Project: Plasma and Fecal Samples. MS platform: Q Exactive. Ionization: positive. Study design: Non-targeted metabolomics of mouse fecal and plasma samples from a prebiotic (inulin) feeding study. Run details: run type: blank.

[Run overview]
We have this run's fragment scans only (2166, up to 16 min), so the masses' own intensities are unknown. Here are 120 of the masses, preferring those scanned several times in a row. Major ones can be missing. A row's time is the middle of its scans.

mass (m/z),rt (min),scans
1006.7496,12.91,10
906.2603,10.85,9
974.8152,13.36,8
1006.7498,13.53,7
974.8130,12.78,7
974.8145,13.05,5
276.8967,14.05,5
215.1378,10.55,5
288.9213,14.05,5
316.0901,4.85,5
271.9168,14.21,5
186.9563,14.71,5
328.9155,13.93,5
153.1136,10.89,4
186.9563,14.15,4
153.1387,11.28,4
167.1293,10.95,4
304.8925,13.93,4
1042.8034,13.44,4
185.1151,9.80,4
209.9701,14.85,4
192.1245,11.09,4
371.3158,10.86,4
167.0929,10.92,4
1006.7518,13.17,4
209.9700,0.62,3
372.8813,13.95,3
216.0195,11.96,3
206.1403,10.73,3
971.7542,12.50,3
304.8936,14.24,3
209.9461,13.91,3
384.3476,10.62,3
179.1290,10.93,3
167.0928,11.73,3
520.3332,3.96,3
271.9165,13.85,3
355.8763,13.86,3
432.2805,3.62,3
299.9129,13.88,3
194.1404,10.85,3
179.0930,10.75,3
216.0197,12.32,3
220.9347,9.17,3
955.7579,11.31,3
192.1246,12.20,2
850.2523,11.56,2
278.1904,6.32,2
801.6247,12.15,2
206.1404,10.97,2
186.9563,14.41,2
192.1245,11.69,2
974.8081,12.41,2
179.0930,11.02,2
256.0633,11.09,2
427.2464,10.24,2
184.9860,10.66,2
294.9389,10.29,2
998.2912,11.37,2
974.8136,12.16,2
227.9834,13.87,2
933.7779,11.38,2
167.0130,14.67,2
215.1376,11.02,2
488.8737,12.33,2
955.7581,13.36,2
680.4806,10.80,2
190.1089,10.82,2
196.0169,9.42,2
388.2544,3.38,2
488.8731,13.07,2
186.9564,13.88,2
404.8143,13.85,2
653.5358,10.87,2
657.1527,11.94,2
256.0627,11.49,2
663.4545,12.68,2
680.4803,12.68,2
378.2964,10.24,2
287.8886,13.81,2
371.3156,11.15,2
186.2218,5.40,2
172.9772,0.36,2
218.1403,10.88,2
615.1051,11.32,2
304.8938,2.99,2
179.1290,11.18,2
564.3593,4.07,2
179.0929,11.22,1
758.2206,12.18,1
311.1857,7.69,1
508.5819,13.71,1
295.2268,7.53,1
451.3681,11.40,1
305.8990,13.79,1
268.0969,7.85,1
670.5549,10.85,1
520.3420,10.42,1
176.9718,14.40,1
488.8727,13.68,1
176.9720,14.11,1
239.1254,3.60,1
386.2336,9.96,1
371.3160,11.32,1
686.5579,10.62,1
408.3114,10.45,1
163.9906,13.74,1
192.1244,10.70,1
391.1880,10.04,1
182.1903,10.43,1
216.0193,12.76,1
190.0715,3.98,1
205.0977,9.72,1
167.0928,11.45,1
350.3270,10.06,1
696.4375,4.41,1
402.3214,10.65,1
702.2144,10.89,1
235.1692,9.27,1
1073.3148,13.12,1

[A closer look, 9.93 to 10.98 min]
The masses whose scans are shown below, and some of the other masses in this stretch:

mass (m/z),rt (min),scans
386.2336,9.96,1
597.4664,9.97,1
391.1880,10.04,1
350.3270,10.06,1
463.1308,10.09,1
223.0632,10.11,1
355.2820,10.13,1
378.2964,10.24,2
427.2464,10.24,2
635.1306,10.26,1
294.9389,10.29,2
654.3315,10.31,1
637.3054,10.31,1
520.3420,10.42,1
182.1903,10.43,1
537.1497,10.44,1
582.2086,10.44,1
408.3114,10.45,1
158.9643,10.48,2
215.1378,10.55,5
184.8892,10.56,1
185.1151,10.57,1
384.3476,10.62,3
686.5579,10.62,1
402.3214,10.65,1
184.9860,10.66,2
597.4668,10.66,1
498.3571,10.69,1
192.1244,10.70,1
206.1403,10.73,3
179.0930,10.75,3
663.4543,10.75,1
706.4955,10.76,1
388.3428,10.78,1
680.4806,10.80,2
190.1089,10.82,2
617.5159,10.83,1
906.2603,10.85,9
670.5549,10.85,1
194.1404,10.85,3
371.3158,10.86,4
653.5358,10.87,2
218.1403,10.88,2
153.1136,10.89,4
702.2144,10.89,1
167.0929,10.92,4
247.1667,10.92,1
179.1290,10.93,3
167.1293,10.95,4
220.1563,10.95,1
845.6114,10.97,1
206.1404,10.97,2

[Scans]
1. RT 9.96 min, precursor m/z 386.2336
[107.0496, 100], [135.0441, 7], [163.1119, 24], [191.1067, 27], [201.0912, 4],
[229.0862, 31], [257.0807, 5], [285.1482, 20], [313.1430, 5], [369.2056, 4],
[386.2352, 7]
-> Ion C23H32NO4+, likely [M+NH4]+ of C23H28O4; structure open. Confidence 0.91.
Assigned peaks: 386.2352 precursor | 257.0807 C15H13O4+ | 229.0862 C14H13O3+ | 201.0912 C13H13O2+ | 191.1067 C12H15O2+ | 163.1119 C11H15O+ | 135.0441 C8H7O2+ | 107.0496 C7H7O+
Ranked candidates for C23H28O4 [M+NH4]+: CC(C)(C)c1cc(C=O)cc(Cc2cc(C=O)cc(C(C)(C)C)c2O)c1O: 12% | CC(C)(C)c1cc(Cc2ccc(OC=O)c(C(C)(C)C)c2)ccc1OC=O (in silico): 3% | none of these: 85%

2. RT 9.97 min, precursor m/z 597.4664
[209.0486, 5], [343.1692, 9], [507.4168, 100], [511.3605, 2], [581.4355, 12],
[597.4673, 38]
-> Candidate ion formulas, none certain: C34H65N2O4S+, score 0.83. Assuming C34H65N2O4S+: fragment formulas: 581.4355 C33H61N2O4S+, 507.4168 C30H55N2O4+, 343.1692 C16H27N2O4S+. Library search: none.

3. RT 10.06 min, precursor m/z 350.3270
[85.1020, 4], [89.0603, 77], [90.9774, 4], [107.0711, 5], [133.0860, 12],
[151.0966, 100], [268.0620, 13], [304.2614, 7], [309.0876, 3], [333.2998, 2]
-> Ion C19H44NO4+, likely [M+NH4]+ of C19H40O4; structure open. Confidence 0.96.
Assigned peaks: 151.0966 C6H15O4+ | 107.0711 C4H11O3+
Ranked candidates for C19H40O4 [M+NH4]+: 2-[2-(2-tridecoxyethoxy)ethoxy]ethanol, CCCCCCCCCCCCCOCCOCCOCCO: 44% | none of these: 56%

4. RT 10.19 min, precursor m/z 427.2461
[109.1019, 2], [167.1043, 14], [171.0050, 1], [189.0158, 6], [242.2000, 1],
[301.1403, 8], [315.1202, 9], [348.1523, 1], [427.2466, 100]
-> Ion C24H36NaO5+, likely [M+Na]+ of C24H36O5; structure open. Confidence 0.98. Likely class: Benzene and substituted derivatives.
Assigned peaks: 427.2466 precursor | 315.1202 C16H20NaO5+ | 189.0158 C8H6NaO4+ | 167.1043 C8H16NaO2+ | 109.1019 C8H13+
Ranked candidates for C24H36O5 [M+Na]+: CCCCC(CC)COC(=O)c1ccccc1C(=O)OCC(CC)CCC(C)=O (in silico): 8% | 2-O-octanoyl 1-O-octyl benzene-1,2-dicarboxylate, CCCCCCCCOC(=O)c1ccccc1C(=O)OC(=O)CCCCCCC: 5% | none of these: 87%

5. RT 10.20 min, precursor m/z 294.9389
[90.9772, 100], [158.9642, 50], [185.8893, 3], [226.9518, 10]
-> Likely salt cluster ion. Confidence 0.80.

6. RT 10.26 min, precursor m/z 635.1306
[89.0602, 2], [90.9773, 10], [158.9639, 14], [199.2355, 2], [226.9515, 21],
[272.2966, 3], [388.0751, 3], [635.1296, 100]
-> Likely inorganic or metal-containing ion. Confidence 0.80.

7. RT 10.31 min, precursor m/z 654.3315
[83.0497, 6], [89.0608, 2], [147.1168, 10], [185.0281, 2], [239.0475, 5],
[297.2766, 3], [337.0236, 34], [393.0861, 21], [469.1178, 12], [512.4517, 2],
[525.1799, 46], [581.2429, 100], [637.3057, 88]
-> [M+NH4]+ of C33H50O8P2; best candidate, uncertain: CC(C)(C)c1ccc(OP2(=O)OCC3(CO2)COP(=O)(Oc2ccc(C(C)(C)C)cc2C(C)(C)C)OC3)c(C(C)(C)C)c1. Confidence 0.66.
Assigned peaks: 637.3057 C33H51O8P2+ (loss of NH3) | 581.2429 C29H43O8P2+ (loss of C4H11N) | 525.1799 C25H35O8P2+ | 469.1178 C21H27O8P2+ | 393.0861 C15H23O8P2+ | 337.0236 C11H15O8P2+ | 239.0475 C11H12O4P+ | 147.1168 C11H15+ | 83.0497 C5H7O+
Ranked candidates for C33H50O8P2 [M+NH4]+: CC(C)(C)c1ccc(OP2(=O)OCC3(CO2)COP(=O)(Oc2ccc(C(C)(C)C)cc2C(C)(C)C)OC3)c(C(C)(C)C)c1: 66% | none of these: 34%

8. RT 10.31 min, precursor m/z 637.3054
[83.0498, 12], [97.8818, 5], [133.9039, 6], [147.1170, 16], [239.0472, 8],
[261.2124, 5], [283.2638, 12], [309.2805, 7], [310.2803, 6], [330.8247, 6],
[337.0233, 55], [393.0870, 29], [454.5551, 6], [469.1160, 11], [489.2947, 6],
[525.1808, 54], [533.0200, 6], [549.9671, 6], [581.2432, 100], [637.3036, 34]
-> Comes out with scan 7, and the two masses fit one molecule, C33H50O8P2, as [M+NH4]+ there and [M+H]+ here. [M+H]+ of C33H50O8P2; best candidate, uncertain: CC(C)(C)c1ccc(OP2(=O)OCC3(CO2)COP(=O)(Oc2ccc(C(C)(C)C)cc2C(C)(C)C)OC3)c(C(C)(C)C)c1. Confidence 0.63.
Assigned peaks: 637.3036 precursor | 581.2432 C29H43O8P2+ (loss of C4H8) | 525.1808 C25H35O8P2+ | 393.0870 C15H23O8P2+ | 309.2805 C20H37O2+ | 283.2638 C18H35O2+ | 239.0472 C11H12O4P+ | 147.1170 C11H15+ | 83.0498 C5H7O+
Ranked candidates for C33H50O8P2 [M+H]+: CC(C)(C)c1ccc(OP2(=O)OCC3(CO2)COP(=O)(Oc2ccc(C(C)(C)C)cc2C(C)(C)C)OC3)c(C(C)(C)C)c1: 63% | none of these: 37%

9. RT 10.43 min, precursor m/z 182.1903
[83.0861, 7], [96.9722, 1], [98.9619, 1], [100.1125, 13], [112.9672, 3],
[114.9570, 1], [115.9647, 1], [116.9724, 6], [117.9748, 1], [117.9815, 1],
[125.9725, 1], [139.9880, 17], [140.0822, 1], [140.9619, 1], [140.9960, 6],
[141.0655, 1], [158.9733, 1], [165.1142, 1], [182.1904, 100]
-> Best ion formula, uncertain: C12H24N+.

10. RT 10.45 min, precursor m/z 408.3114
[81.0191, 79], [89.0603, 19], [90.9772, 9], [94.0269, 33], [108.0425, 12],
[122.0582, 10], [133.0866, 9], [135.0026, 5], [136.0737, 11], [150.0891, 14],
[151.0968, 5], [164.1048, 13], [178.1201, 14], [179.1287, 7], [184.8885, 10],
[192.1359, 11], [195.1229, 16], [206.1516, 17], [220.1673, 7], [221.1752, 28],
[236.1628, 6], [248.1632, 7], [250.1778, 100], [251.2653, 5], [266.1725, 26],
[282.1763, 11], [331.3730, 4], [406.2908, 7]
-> No confident formula. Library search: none.

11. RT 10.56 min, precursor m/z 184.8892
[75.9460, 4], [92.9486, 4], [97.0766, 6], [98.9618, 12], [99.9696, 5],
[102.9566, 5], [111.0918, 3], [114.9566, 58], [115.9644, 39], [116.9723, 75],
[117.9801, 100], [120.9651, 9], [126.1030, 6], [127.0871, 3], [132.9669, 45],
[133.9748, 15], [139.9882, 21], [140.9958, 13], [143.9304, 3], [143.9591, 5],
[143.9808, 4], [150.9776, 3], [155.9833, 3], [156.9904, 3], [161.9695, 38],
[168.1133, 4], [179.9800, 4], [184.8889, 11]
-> Likely inorganic or metal-containing ion. Confidence 0.80.

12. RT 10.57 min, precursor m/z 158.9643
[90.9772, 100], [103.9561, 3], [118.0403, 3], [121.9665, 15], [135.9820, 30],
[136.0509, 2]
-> Likely salt cluster ion. Confidence 0.80.

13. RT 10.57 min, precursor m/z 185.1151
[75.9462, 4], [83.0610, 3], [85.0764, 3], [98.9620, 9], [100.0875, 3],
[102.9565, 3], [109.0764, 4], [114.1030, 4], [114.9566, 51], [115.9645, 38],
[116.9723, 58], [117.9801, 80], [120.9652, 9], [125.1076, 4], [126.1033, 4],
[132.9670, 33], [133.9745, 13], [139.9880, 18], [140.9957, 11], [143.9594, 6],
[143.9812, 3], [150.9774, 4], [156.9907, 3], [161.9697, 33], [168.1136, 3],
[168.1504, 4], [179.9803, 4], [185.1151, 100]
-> Likely inorganic or metal-containing ion. Confidence 0.80.

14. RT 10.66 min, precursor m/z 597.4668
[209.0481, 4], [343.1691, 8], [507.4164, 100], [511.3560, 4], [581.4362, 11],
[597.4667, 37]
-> Candidate ion formulas, none certain: C34H65N2O4S+, score 0.46. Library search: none.

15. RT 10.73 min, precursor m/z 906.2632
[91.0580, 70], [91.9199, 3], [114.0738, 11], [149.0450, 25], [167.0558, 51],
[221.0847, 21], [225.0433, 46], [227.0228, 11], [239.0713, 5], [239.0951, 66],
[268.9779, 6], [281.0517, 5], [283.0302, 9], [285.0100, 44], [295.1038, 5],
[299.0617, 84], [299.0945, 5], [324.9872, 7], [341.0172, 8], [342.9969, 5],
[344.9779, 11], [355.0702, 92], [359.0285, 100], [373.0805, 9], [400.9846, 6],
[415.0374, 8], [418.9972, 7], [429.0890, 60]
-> Likely siloxane background ion. Confidence 0.95.

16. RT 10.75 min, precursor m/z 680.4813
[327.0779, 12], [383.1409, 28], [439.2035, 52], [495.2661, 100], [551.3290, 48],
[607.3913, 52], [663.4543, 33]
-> [M+NH4]+ of C42H63O4P, probably Tris(2,4-di-tert-butylphenyl)phosphate, CC(C)(C)c1ccc(OP(=O)(Oc2ccc(C(C)(C)C)cc2C(C)(C)C)Oc2ccc(C(C)(C)C)cc2C(C)(C)C)c(C(C)(C)C)c1. Confidence 0.84.
Assigned peaks: 663.4543 C42H64O4P+ (loss of NH3) | 607.3913 C38H56O4P+ (loss of C4H11N) | 551.3290 C34H48O4P+ | 495.2661 C30H40O4P+ | 439.2035 C26H32O4P+ | 383.1409 C22H24O4P+ | 327.0779 C18H16O4P+
Ranked candidates for C42H63O4P [M+NH4]+: Tris(2,4-di-tert-butylphenyl)phosphate, CC(C)(C)c1ccc(OP(=O)(Oc2ccc(C(C)(C)C)cc2C(C)(C)C)Oc2ccc(C(C)(C)C)cc2C(C)(C)C)c(C(C)(C)C)c1: 84% | none of these: 16%

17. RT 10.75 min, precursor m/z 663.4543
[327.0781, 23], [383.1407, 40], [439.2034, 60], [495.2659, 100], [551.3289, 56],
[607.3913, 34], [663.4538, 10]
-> Elutes with scan 16, and the two masses fit one molecule, C42H63O4P, as [M+NH4]+ there and [M+H]+ here. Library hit: Tris(2,4-di-tert-butylphenyl)phosphate; C42H63O4P; [M+H]+; CC(C)(C)c1ccc(OP(=O)(Oc2ccc(C(C)(C)C)cc2C(C)(C)C)Oc2ccc(C(C)(C)C)cc2C(C)(C)C)c(C(C)(C)C)c1.
Assigned peaks: 663.4538 precursor | 607.3913 C38H56O4P+ (loss of C4H8) | 551.3289 C34H48O4P+ | 495.2659 C30H40O4P+ | 439.2034 C26H32O4P+ | 383.1407 C22H24O4P+

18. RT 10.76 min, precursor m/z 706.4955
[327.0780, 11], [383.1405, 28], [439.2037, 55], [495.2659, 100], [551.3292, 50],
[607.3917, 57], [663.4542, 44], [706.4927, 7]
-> Candidate ion formulas, none certain: C44H69NO4P+, score 0.11. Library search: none.

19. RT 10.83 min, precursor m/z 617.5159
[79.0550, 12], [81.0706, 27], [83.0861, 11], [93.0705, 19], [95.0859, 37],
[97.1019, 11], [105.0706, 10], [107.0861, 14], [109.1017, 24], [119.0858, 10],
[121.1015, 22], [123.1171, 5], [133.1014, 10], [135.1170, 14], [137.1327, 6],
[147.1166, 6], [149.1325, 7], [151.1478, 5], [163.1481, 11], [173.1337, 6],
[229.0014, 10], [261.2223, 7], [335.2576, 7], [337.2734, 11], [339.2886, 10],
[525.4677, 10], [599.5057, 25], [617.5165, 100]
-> Best ion formula, uncertain: C39H69O5+. Confidence 0.70.
Assigned peaks: 617.5165 precursor | 599.5057 C39H67O4+ (loss of H2O) | 525.4677 C36H61O2+ (loss of C3H8O3) | 261.2223 C18H29O+ | 173.1337 C13H17+ | 163.1481 C12H19+ | 151.1478 C11H19+ | 149.1325 C11H17+ | 147.1166 C11H15+ | 137.1327 C10H17+ | 135.1170 C10H15+ | 133.1014 C10H13+ | 123.1171 C9H15+ | 121.1015 C9H13+ | 119.0858 C9H11+ | 109.1017 C8H13+ | 107.0861 C8H11+ | 105.0706 C8H9+ | 97.1019 C7H13+ | 95.0859 C7H11+ | 93.0705 C7H9+ | 83.0861 C6H11+ | 81.0706 C6H9+ | 79.0550 C6H7+

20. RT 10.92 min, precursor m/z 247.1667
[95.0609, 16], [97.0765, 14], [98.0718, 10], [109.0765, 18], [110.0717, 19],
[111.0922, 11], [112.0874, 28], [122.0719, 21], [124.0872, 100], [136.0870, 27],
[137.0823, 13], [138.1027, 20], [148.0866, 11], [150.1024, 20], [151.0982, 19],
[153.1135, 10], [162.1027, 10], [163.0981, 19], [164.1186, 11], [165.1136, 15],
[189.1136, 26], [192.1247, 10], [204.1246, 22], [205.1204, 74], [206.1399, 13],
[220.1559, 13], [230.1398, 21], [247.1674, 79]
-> Best ion formula, uncertain: C12H19N6+. Confidence 0.75.
Assigned peaks: 247.1674 precursor | 230.1398 C12H16N5+ (loss of NH3) | 220.1559 C11H18N5+ (loss of HCN) | 206.1399 C10H16N5+ (loss of C2H3N) | 205.1204 C9H13N6+ (loss of C3H6) | 204.1246 C10H14N5+ (loss of C2H5N) | 192.1247 C9H14N5+ (loss of C3H5N) | 189.1136 C10H13N4+ (loss of C2H6N2) | 165.1136 C8H13N4+ (loss of C4H6N2) | 164.1186 C9H14N3+ (loss of C3H5N3) | 163.0981 C8H11N4+ (loss of C4H8N2) | 162.1027 C9H12N3+ (loss of C3H7N3) | 153.1135 C7H13N4+ (loss of C5H6N2) | 151.0982 C7H11N4+ (loss of C5H8N2) | 150.1024 C8H12N3+ (loss of C4H7N3) | 148.0866 C8H10N3+ (loss of C4H9N3) | 138.1027 C7H12N3+ | 137.0823 C6H9N4+ | 136.0870 C7H10N3+ | 124.0872 C6H10N3+ | 122.0719 C6H8N3+ | 112.0874 C5H10N3+ | 111.0922 C6H11N2+ | 110.0717 C5H8N3+ | 109.0765 C6H9N2+ | 98.0718 C4H8N3+ | 97.0765 C5H9N2+ | 95.0609 C5H7N2+

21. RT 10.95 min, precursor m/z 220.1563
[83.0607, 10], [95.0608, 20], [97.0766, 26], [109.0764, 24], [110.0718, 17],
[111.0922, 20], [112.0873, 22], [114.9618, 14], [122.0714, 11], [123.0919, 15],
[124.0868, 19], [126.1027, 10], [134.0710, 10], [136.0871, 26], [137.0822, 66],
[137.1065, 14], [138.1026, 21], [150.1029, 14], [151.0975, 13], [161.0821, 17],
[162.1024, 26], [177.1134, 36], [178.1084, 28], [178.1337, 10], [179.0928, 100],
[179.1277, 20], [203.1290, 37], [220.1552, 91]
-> Best ion formula, uncertain: C11H18N5+. Confidence 0.52.
Assigned peaks: 220.1552 precursor | 203.1290 C11H15N4+ (loss of NH3) | 178.1337 C10H16N3+ (loss of CH2N2) | 178.1084 C8H12N5+ (loss of C3H6) | 162.1024 C9H12N3+ (loss of C2H6N2) | 161.0821 C8H9N4+ (loss of C3H9N) | 151.0975 C7H11N4+ (loss of C4H7N) | 150.1029 C8H12N3+ (loss of C3H6N2) | 138.1026 C7H12N3+ (loss of C4H6N2) | 137.0822 C6H9N4+ (loss of C5H9N) | 136.0871 C7H10N3+ (loss of C4H8N2) | 134.0710 C7H8N3+ (loss of C4H10N2) | 126.1027 C6H12N3+ (loss of C5H6N2) | 124.0868 C6H10N3+ (loss of C5H8N2) | 123.0919 C7H11N2+ (loss of C4H7N3) | 122.0714 C6H8N3+ (loss of C5H10N2) | 112.0873 C5H10N3+ | 111.0922 C6H11N2+ | 110.0718 C5H8N3+ | 109.0764 C6H9N2+ | 97.0766 C5H9N2+ | 95.0608 C5H7N2+ | 83.0607 C4H7N2+

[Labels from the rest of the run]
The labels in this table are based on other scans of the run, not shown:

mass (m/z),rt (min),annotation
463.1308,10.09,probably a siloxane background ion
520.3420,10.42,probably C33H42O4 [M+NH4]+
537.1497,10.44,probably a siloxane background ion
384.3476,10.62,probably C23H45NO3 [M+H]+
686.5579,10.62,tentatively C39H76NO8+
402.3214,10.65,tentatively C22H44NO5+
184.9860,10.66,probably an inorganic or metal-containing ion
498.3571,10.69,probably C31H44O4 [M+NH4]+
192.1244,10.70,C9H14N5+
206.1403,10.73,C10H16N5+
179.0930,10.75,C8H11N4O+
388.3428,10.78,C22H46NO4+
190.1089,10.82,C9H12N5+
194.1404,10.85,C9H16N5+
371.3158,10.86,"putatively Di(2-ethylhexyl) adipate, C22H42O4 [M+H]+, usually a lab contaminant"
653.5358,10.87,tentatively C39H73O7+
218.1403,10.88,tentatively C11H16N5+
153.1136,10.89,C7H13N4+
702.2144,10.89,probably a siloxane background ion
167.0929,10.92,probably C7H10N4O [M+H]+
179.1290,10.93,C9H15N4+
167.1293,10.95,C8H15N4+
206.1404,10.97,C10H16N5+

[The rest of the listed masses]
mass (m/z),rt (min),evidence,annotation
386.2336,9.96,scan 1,probably C23H28O4 [M+NH4]+
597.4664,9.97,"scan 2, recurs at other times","unknown (perhaps background, or a peak's tail)"
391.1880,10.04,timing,probably [M+Na]+ of the molecule that gives 386.2336 (C23H28O4)
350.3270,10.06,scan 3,probably C19H40O4 [M+NH4]+
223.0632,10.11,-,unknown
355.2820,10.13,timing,probably [M+Na]+ of the molecule that gives 350.3270 (C19H40O4)
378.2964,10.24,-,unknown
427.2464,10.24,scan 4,probably C24H36O5 [M+Na]+
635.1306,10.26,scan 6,probably an inorganic or metal-containing ion
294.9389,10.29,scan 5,probably a salt cluster ion
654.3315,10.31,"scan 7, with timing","probably [M+NH4]+ of the molecule that gives 637.3054 (C33H50O8P2), usually a lab contaminant"
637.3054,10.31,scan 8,"tentatively CC(C)(C)c1ccc(OP2(=O)OCC3(CO2)COP(=O)(Oc2ccc(C(C)(C)C)cc2C(C)(C)C)OC3)c(C(C)(C)C)c1, C33H50O8P2 [M+H]+, usually a lab contaminant"
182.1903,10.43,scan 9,tentatively C12H24N+
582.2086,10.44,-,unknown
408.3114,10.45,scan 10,unknown
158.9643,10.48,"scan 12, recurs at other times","probably a salt cluster ion (perhaps background, or a peak's tail)"
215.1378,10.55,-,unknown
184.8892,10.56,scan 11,probably an inorganic or metal-containing ion
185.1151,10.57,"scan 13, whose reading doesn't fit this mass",unknown
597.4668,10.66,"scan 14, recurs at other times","unknown (perhaps background, or a peak's tail)"
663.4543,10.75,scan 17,"putatively Tris(2,4-di-tert-butylphenyl)phosphate, C42H63O4P [M+H]+, usually a lab contaminant"
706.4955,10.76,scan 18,unknown
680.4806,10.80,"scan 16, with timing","probably [M+NH4]+ of the molecule that gives 663.4543 (putatively Tris(2,4-di-tert-butylphenyl)phosphate), usually a lab contaminant"
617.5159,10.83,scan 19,tentatively C39H69O5+
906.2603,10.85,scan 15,probably a siloxane background ion
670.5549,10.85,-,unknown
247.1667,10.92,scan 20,tentatively C12H19N6+
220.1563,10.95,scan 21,tentatively C11H18N5+
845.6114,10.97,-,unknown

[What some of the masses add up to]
- At 9.96 min, 2 masses probably come from one molecule, C23H28O4: 386.2336 [M+NH4]+ and 391.1880 [M+Na]+.
- At 10.06 min, 2 masses probably come from one molecule, C19H40O4: 350.3270 [M+NH4]+ and 355.2820 [M+Na]+.
- At 10.31 min, 2 masses probably come from one molecule, tentatively CC(C)(C)c1ccc(OP2(=O)OCC3(CO2)COP(=O)(Oc2ccc(C(C)(C)C)cc2C(C)(C)C)OC3)c(C(C)(C)C)c1 (C33H50O8P2), usually a lab contaminant: 637.3054 [M+H]+ and 654.3315 [M+NH4]+.
- At 10.75 min, 2 masses probably come from one molecule, putatively Tris(2,4-di-tert-butylphenyl)phosphate (C42H63O4P), usually a lab contaminant: 663.4543 [M+H]+ and 680.4806 [M+NH4]+.